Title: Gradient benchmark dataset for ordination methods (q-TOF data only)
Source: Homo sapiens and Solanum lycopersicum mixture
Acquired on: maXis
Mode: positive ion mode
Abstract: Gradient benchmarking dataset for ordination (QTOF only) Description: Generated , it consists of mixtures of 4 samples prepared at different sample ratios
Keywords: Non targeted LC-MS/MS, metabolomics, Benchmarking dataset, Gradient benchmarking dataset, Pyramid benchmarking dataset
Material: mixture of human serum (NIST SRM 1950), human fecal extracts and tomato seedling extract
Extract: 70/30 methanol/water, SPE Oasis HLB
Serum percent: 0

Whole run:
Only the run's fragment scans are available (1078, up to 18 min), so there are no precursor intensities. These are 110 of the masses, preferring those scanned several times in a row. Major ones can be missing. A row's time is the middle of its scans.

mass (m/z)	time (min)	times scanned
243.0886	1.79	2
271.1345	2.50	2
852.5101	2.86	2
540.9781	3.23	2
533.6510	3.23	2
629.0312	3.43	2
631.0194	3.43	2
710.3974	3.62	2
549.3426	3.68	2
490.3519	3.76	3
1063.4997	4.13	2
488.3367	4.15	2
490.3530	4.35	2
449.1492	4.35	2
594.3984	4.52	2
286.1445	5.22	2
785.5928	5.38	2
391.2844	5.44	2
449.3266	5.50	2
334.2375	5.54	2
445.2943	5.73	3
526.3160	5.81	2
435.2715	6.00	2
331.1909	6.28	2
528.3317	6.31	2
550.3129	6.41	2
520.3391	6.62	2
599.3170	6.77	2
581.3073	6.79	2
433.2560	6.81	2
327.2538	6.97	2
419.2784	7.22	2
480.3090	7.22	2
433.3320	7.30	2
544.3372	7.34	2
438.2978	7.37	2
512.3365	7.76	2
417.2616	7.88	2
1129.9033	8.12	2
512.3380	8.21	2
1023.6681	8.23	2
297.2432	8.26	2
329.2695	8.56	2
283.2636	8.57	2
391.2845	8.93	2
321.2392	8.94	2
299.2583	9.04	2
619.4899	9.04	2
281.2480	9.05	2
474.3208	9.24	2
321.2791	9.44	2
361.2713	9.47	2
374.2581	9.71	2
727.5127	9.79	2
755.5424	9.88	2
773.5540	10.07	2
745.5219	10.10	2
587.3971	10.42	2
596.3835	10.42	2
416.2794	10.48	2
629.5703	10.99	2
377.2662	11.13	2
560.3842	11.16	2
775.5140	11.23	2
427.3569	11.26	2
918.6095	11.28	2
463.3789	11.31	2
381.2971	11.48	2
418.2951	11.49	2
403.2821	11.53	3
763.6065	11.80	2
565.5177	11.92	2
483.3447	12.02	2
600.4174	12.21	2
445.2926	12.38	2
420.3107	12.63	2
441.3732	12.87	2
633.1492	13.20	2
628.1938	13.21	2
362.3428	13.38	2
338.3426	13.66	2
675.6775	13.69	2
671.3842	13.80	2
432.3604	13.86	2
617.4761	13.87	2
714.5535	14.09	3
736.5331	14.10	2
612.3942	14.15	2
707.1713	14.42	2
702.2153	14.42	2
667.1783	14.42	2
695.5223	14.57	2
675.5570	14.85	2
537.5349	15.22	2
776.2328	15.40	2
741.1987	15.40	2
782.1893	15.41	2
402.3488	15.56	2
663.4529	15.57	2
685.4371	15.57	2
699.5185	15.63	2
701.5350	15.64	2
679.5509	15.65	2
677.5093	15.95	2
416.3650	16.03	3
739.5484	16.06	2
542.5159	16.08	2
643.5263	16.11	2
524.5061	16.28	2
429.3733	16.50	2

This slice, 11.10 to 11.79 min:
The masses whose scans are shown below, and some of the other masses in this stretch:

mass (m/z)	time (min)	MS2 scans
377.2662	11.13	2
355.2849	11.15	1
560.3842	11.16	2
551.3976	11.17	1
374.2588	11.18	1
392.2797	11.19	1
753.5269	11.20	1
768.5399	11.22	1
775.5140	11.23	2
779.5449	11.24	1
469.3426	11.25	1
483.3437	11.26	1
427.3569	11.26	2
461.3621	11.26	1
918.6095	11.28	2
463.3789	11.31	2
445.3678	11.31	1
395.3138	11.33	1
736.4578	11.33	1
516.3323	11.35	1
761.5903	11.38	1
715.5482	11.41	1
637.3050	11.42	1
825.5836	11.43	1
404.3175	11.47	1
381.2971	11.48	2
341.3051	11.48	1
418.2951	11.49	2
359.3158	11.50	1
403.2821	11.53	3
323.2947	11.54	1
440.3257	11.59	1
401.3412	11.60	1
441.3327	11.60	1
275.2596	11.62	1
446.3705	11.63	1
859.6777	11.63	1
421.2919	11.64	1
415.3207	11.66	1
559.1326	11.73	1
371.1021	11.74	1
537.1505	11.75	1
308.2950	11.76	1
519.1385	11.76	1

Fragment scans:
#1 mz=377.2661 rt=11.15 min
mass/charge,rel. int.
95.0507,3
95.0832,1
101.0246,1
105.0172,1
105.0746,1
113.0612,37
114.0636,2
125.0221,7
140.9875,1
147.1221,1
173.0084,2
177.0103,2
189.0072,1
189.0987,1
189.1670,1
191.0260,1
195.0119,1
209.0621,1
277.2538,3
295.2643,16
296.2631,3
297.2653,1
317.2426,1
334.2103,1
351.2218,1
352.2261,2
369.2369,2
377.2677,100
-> Fragments with one fitting formula: 113.0612 C6H9O2+, 95.0507 C6H7O+.

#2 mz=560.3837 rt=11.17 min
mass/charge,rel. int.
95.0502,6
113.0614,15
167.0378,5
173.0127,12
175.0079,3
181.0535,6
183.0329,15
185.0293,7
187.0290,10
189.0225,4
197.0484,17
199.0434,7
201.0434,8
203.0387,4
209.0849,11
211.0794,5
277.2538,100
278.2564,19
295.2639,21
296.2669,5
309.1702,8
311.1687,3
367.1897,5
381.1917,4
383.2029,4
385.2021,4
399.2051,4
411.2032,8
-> Fragments with one fitting formula: 113.0614 C6H9O2+, 95.0502 C6H7O+.

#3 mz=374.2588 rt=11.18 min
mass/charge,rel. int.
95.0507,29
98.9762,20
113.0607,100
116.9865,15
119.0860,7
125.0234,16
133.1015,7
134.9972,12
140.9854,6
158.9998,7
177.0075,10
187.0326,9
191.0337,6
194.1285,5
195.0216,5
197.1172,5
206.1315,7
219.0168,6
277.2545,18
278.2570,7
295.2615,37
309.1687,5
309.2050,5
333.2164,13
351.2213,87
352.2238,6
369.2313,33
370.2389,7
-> Fragments with one fitting formula: 133.1015 C10H13+, 119.0860 C9H11+, 113.0607 C6H9O2+, 95.0507 C6H7O+.

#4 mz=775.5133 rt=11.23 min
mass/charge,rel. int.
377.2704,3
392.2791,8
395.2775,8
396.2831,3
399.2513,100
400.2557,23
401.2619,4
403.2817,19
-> Best ion formula, uncertain: C46H72NaO8+.
Peak assignments:
- 403.2817 C23H40NaO4+
- 399.2513 C23H36NaO4+

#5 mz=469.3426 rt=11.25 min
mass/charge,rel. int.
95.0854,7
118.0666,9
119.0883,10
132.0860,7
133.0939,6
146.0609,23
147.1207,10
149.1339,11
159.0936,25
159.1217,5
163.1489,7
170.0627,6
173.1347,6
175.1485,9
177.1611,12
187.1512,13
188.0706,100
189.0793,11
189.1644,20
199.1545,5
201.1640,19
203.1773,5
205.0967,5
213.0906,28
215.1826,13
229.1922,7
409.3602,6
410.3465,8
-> A weak lead: FA 18:1 amide of tryptophan, C29H44N2O3, [M+H]+.
Peak assignments:
- 410.3465 C28H44NO+
- 229.1922 C12H25N2O2+
- 203.1773 C10H23N2O2+
- 201.1640 C15H21+
- 189.1644 C14H21+
- 189.0793 C11H11NO2+•
- 188.0706 C11H10NO2+
- 177.1611 C8H21N2O2+
- 175.1485 C13H19+
- 163.1489 C12H19+
- 159.0936 C10H11N2+
- 149.1339 C11H17+
- 146.0609 C9H8NO+
- 118.0666 C8H8N+
- 95.0854 C7H11+

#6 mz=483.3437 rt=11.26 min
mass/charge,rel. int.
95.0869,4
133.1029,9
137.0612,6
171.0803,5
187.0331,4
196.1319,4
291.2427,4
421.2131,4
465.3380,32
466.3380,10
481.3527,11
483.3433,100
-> Fragments with one fitting formula: 133.1029 C10H13+, 95.0869 C7H11+.

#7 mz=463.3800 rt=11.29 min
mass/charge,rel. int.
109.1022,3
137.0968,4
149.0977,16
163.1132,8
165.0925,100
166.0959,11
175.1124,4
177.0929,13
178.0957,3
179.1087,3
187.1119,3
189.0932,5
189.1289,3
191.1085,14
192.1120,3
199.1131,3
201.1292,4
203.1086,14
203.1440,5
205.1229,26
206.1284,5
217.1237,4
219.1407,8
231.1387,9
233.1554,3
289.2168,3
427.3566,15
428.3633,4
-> C29H51O4+; most likely C29H50O4 as [M+H]+. No structure assigned. Class: Prenol lipids.
Peak assignments:
- 231.1387 C15H19O2+
- 219.1407 C14H19O2+
- 217.1237 C14H17O2+
- 205.1229 C13H17O2+
- 203.1440 C14H19O+
- 203.1086 C13H15O2+
- 191.1085 C12H15O2+
- 189.0932 C12H13O2+
- 177.0929 C11H13O2+
- 175.1124 C12H15O+
- 165.0925 C10H13O2+
- 163.1132 C11H15O+
- 149.0977 C10H13O+
Candidates for C29H50O4 [M+H]+, with the chance of each:
- 0.22 Cc1c(C)c2c(c(C)c1O)CCC(C)(CCCC(C)CCCC(C)(O)CCCC(C)(C)O)O2
- 0.05 Cc1c(C)c2c(c(C)c1O)CCC(C)(CCCC(C)CC(O)CC(C)CCCC(C)(C)O)O2
- 0.04 CC1=C(C)C(=O)C(CCC(C)(O)CCCC(C)CCCC(C)CCCC(C)CO)=C(C)C1=O
- 0.69 something else

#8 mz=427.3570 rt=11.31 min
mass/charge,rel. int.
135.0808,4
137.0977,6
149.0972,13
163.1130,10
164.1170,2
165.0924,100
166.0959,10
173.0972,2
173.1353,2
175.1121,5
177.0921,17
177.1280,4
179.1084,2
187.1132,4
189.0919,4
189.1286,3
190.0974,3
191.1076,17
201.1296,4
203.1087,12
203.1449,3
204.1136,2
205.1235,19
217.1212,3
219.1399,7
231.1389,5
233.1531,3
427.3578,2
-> The ion is C29H47O2+. Class: Prenol lipids.
Peak assignments:
- 427.3578 precursor
- 231.1389 C15H19O2+
- 219.1399 C14H19O2+
- 205.1235 C13H17O2+
- 203.1087 C13H15O2+
- 191.1076 C12H15O2+
- 189.0919 C12H13O2+
- 177.0921 C11H13O2+
- 175.1121 C12H15O+
- 165.0924 C10H13O2+
- 163.1130 C11H15O+
- 149.0972 C10H13O+
- 137.0977 C9H13O+
Candidates for C29H46O2 [M+H]+, with the chance of each:
- 0.46 CC(C)=CCCC(C)=CCCC(C)CCCC1(C)CCc2c(C)c(O)c(C)c(C)c2O1
- 0.54 something else

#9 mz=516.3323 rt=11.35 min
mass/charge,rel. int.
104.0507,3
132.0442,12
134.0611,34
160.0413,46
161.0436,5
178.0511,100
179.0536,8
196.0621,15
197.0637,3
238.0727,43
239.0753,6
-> Ranked ion formulas (unconfirmed): C27H50NO6S+, score 0.12.

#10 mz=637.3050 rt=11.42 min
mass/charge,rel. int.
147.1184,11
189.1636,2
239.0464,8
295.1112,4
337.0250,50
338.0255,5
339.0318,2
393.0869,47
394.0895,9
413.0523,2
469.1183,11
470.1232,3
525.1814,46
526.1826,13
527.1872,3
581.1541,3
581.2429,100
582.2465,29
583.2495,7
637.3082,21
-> Best ion formula, uncertain: C33H51O8P2+.
Peak assignments:
- 637.3082 precursor
- 581.2429 C29H43O8P2+
- 525.1814 C25H35O8P2+
- 469.1183 C21H27O8P2+
- 393.0869 C15H23O8P2+
- 337.0250 C11H15O8P2+
- 239.0464 C4H17O7P2+
- 147.1184 C11H15+
Candidates for C33H50O8P2 [M+H]+, with the chance of each:
- 0.47 CC(C)(C)c1ccc(OP2(=O)OCC3(CO2)COP(=O)(Oc2ccc(C(C)(C)C)cc2C(C)(C)C)OC3)c(C(C)(C)C)c1
- 0.53 something else

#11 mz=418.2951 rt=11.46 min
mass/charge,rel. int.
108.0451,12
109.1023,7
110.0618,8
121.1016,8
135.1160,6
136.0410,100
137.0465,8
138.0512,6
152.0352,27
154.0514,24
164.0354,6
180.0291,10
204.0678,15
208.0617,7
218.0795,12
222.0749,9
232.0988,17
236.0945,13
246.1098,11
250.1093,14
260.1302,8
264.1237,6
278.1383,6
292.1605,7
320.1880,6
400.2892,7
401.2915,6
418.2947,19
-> C25H40NO4+; most likely C25H39NO4 as [M+H]+. No structure assigned. Class: Benzene and substituted derivatives.
Peak assignments:
- 418.2947 precursor
- 400.2892 C25H38NO3+
- 320.1880 C18H26NO4+
- 264.1237 C14H18NO4+
- 260.1302 C15H18NO3+
- 250.1093 C13H16NO4+
- 236.0945 C12H14NO4+
- 232.0988 C13H14NO3+
- 208.0617 C10H10NO4+
- 204.0678 C11H10NO3+
- 180.0291 C8H6NO4+
- 164.0354 C8H6NO3+
- 154.0514 C7H8NO3+
- 152.0352 C7H6NO3+
- 136.0410 C7H6NO2+
- 121.1016 C9H13+
- 109.1023 C8H13+
- 108.0451 C6H6NO+

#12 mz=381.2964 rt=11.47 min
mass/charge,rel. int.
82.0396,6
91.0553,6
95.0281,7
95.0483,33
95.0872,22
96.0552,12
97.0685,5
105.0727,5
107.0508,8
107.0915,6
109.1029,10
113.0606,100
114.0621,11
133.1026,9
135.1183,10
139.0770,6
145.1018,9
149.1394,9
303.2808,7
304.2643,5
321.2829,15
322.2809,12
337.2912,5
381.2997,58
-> C21H42NaO4+; most likely C21H42O4 as [M+Na]+. No structure assigned. Class: Fatty Acyls. This ion alone may not settle the call.
Peak assignments:
- 381.2997 precursor
- 145.1018 C11H13+
- 139.0770 C8H11O2+
- 135.1183 C10H15+
- 133.1026 C10H13+
- 113.0606 C6H9O2+
- 109.1029 C8H13+
- 107.0508 C7H7O+
- 95.0483 C4H8NaO+
- 91.0553 C7H7+

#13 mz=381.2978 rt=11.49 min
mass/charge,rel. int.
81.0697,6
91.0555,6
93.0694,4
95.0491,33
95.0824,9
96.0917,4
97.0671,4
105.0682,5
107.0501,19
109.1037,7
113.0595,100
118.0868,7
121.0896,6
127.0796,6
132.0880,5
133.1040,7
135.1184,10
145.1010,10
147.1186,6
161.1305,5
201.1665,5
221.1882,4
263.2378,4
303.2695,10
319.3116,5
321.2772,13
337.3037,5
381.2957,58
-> Neutral losses: C2H4O2 to 321.2772. Fragments with one fitting formula: 147.1186 C11H15+, 135.1184 C10H15+, 118.0868 C5H12NO2+, 107.0501 C7H7O+, 91.0555 C7H7+, 81.0697 C6H9+.

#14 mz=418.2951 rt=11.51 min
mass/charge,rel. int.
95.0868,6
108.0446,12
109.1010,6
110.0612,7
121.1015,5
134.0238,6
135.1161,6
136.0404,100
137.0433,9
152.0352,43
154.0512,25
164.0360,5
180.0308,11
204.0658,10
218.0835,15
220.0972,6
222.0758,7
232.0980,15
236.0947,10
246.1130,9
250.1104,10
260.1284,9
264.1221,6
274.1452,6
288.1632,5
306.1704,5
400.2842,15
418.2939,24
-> The ion is C25H40NO4+. Class: Benzene and substituted derivatives.
Peak assignments:
- 418.2939 precursor
- 400.2842 C25H38NO3+
- 306.1704 C17H24NO4+
- 274.1452 C16H20NO3+
- 260.1284 C15H18NO3+
- 250.1104 C13H16NO4+
- 246.1130 C14H16NO3+
- 236.0947 C12H14NO4+
- 232.0980 C13H14NO3+
- 220.0972 C12H14NO3+
- 218.0835 C12H12NO3+
- 204.0658 C11H10NO3+
- 180.0308 C8H6NO4+
- 164.0360 C8H6NO3+
- 154.0512 C7H8NO3+
- 152.0352 C7H6NO3+
- 136.0404 C7H6NO2+
- 134.0238 C7H4NO2+
- 121.1015 C9H13+
- 110.0612 C6H8NO+
- 109.1010 C8H13+
- 108.0446 C6H6NO+
- 95.0868 C7H11+

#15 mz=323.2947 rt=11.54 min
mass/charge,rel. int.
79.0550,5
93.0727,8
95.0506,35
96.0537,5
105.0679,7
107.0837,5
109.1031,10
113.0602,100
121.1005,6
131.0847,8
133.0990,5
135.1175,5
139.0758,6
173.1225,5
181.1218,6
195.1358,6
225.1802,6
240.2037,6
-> Best ion formula, uncertain: C21H39O2+.
Peak assignments:
- 139.0758 C8H11O2+
- 135.1175 C10H15+
- 113.0602 C6H9O2+
- 95.0506 C6H7O+
- 79.0550 C6H7+
Candidates for C21H38O2 [M+H]+, with the chance of each:
- 0.06 pentadecyl (E)-3-cyclopropylprop-2-enoate, CCCCCCCCCCCCCCCOC(=O)C=CC1CC1
- 0.04 hexyl 3,7,11-trimethyldodeca-2,4-dienoate, CCCCCCOC(=O)C=C(C)C=CCC(C)CCCC(C)C
- 0.90 something else

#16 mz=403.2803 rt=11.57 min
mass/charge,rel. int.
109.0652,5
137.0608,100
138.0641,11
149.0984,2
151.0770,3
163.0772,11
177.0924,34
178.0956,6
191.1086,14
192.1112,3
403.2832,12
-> Appears at about the same time as scan 12, and the two masses fit one molecule, C21H42O4, as [M+Na]+ there and [M+2Na-H]+ here. Going by this scan only: Ranked ion formulas (unconfirmed): C20H39N2O6+, score 0.59. If right, neutral C20H38N2O6, [M+H]+. Assuming C20H39N2O6+: assigned ions: 191.1086 C12H15O2+, 177.0924 C11H13O2+, 163.0772 C10H11O2+, 137.0608 C8H9O2+, 109.0652 C7H9O+.

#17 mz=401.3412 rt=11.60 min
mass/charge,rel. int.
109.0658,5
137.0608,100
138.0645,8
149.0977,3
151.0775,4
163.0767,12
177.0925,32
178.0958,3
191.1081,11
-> The ion is C27H45O2+. Class: Prenol lipids.
Peak assignments:
- 191.1081 C12H15O2+
- 177.0925 C11H13O2+
- 163.0767 C10H11O2+
- 137.0608 C8H9O2+
- 109.0658 C7H9O+

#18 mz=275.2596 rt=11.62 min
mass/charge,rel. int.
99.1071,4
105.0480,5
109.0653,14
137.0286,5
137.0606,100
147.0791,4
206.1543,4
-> Ranked ion formulas (unconfirmed): C16H35O3+, score 0.17.

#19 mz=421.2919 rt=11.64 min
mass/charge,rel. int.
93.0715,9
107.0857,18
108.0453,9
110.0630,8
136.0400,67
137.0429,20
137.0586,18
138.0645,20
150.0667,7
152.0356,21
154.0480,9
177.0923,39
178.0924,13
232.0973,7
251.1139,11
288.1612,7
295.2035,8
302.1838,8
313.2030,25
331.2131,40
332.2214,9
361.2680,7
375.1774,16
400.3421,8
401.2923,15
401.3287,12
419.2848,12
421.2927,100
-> Fragments with one fitting formula: 108.0453 C6H6NO+, 107.0857 C8H11+.

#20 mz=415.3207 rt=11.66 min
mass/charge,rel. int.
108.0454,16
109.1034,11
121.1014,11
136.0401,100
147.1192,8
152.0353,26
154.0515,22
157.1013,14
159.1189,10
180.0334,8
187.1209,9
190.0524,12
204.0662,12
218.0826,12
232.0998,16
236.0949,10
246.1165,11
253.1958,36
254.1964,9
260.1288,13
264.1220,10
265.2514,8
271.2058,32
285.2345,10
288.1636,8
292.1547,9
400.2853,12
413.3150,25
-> Best ion formula, uncertain: C27H43O3+. Some main peaks are unassigned, so the spectrum may be mixed.

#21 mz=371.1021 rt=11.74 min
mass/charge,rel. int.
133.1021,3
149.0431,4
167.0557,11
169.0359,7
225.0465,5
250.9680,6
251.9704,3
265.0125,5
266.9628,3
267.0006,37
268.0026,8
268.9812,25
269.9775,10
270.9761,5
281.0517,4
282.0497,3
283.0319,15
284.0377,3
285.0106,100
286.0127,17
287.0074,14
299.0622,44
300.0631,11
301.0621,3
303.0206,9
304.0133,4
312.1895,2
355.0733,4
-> Reads as siloxane background ion.

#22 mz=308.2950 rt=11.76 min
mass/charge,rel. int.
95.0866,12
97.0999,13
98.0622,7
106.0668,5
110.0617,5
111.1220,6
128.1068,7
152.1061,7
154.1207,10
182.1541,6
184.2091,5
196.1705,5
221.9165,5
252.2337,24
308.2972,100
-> A weak lead: FA 16:2 amide of isobutylamine, C20H37NO, [M+H]+.
Peak assignments:
- 308.2972 precursor
- 252.2337 C16H30NO+
- 196.1705 C12H22NO+
- 182.1541 C11H20NO+
- 128.1068 C7H14NO+
- 110.0617 C6H8NO+
- 106.0668 C7H8N+
- 95.0866 C7H11+

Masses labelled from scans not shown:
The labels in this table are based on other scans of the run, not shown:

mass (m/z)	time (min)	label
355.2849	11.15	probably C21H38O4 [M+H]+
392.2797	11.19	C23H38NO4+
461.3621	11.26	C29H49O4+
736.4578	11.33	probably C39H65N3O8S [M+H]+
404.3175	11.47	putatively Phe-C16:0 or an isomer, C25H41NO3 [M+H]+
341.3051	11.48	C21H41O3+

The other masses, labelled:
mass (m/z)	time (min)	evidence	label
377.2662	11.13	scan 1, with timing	probably [M+Na]+ of the molecule that gives 355.2849 (C21H38O4)
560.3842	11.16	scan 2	not assigned
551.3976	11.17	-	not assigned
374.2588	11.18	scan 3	not assigned
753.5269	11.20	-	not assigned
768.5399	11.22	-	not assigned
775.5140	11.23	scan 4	tentatively C46H72NaO8+
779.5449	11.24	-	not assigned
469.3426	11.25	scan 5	tentatively FA 18:1 amide of tryptophan, C29H44N2O3 [M+H]+
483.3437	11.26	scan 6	not assigned
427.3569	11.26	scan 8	C29H47O2+
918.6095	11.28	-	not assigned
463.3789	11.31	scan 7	probably C29H50O4 [M+H]+
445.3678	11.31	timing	probably [M+H-H2O]+ of the molecule that gives 463.3789 (C29H50O4)
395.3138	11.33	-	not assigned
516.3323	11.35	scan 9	not assigned
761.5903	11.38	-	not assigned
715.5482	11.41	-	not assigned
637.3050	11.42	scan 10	tentatively C33H51O8P2+
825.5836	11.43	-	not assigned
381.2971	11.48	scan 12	probably C21H42O4 [M+Na]+
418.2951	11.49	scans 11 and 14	probably C25H39NO4 [M+H]+
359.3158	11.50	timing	probably [M+H]+ of the molecule that gives 381.2971 (C21H42O4)
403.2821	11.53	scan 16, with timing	probably [M+2Na-H]+ of the molecule that gives 381.2971 (C21H42O4)
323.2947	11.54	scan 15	tentatively C21H39O2+
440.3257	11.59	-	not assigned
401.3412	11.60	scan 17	C27H45O2+
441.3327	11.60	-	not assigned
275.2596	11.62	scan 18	not assigned
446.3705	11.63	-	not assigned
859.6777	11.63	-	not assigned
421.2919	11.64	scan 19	not assigned
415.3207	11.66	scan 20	tentatively C27H43O3+ (the spectrum may be mixed)
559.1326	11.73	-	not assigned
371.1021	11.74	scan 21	probably a siloxane background ion
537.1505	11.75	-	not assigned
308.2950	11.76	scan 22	tentatively FA 16:2 amide of isobutylamine, C20H37NO [M+H]+
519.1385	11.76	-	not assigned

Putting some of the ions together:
- At 11.15 min, 2 masses probably come from one molecule, C21H38O4: 355.2849 [M+H]+ and 377.2662 [M+Na]+.
- At 11.31 min, 2 masses probably come from one molecule, C29H50O4: 463.3789 [M+H]+ and 445.3678 [M+H-H2O]+.
- At 11.48 min, 3 masses probably come from one molecule, C21H42O4: 381.2971 [M+Na]+, 359.3158 [M+H]+ and 403.2821 [M+2Na-H]+.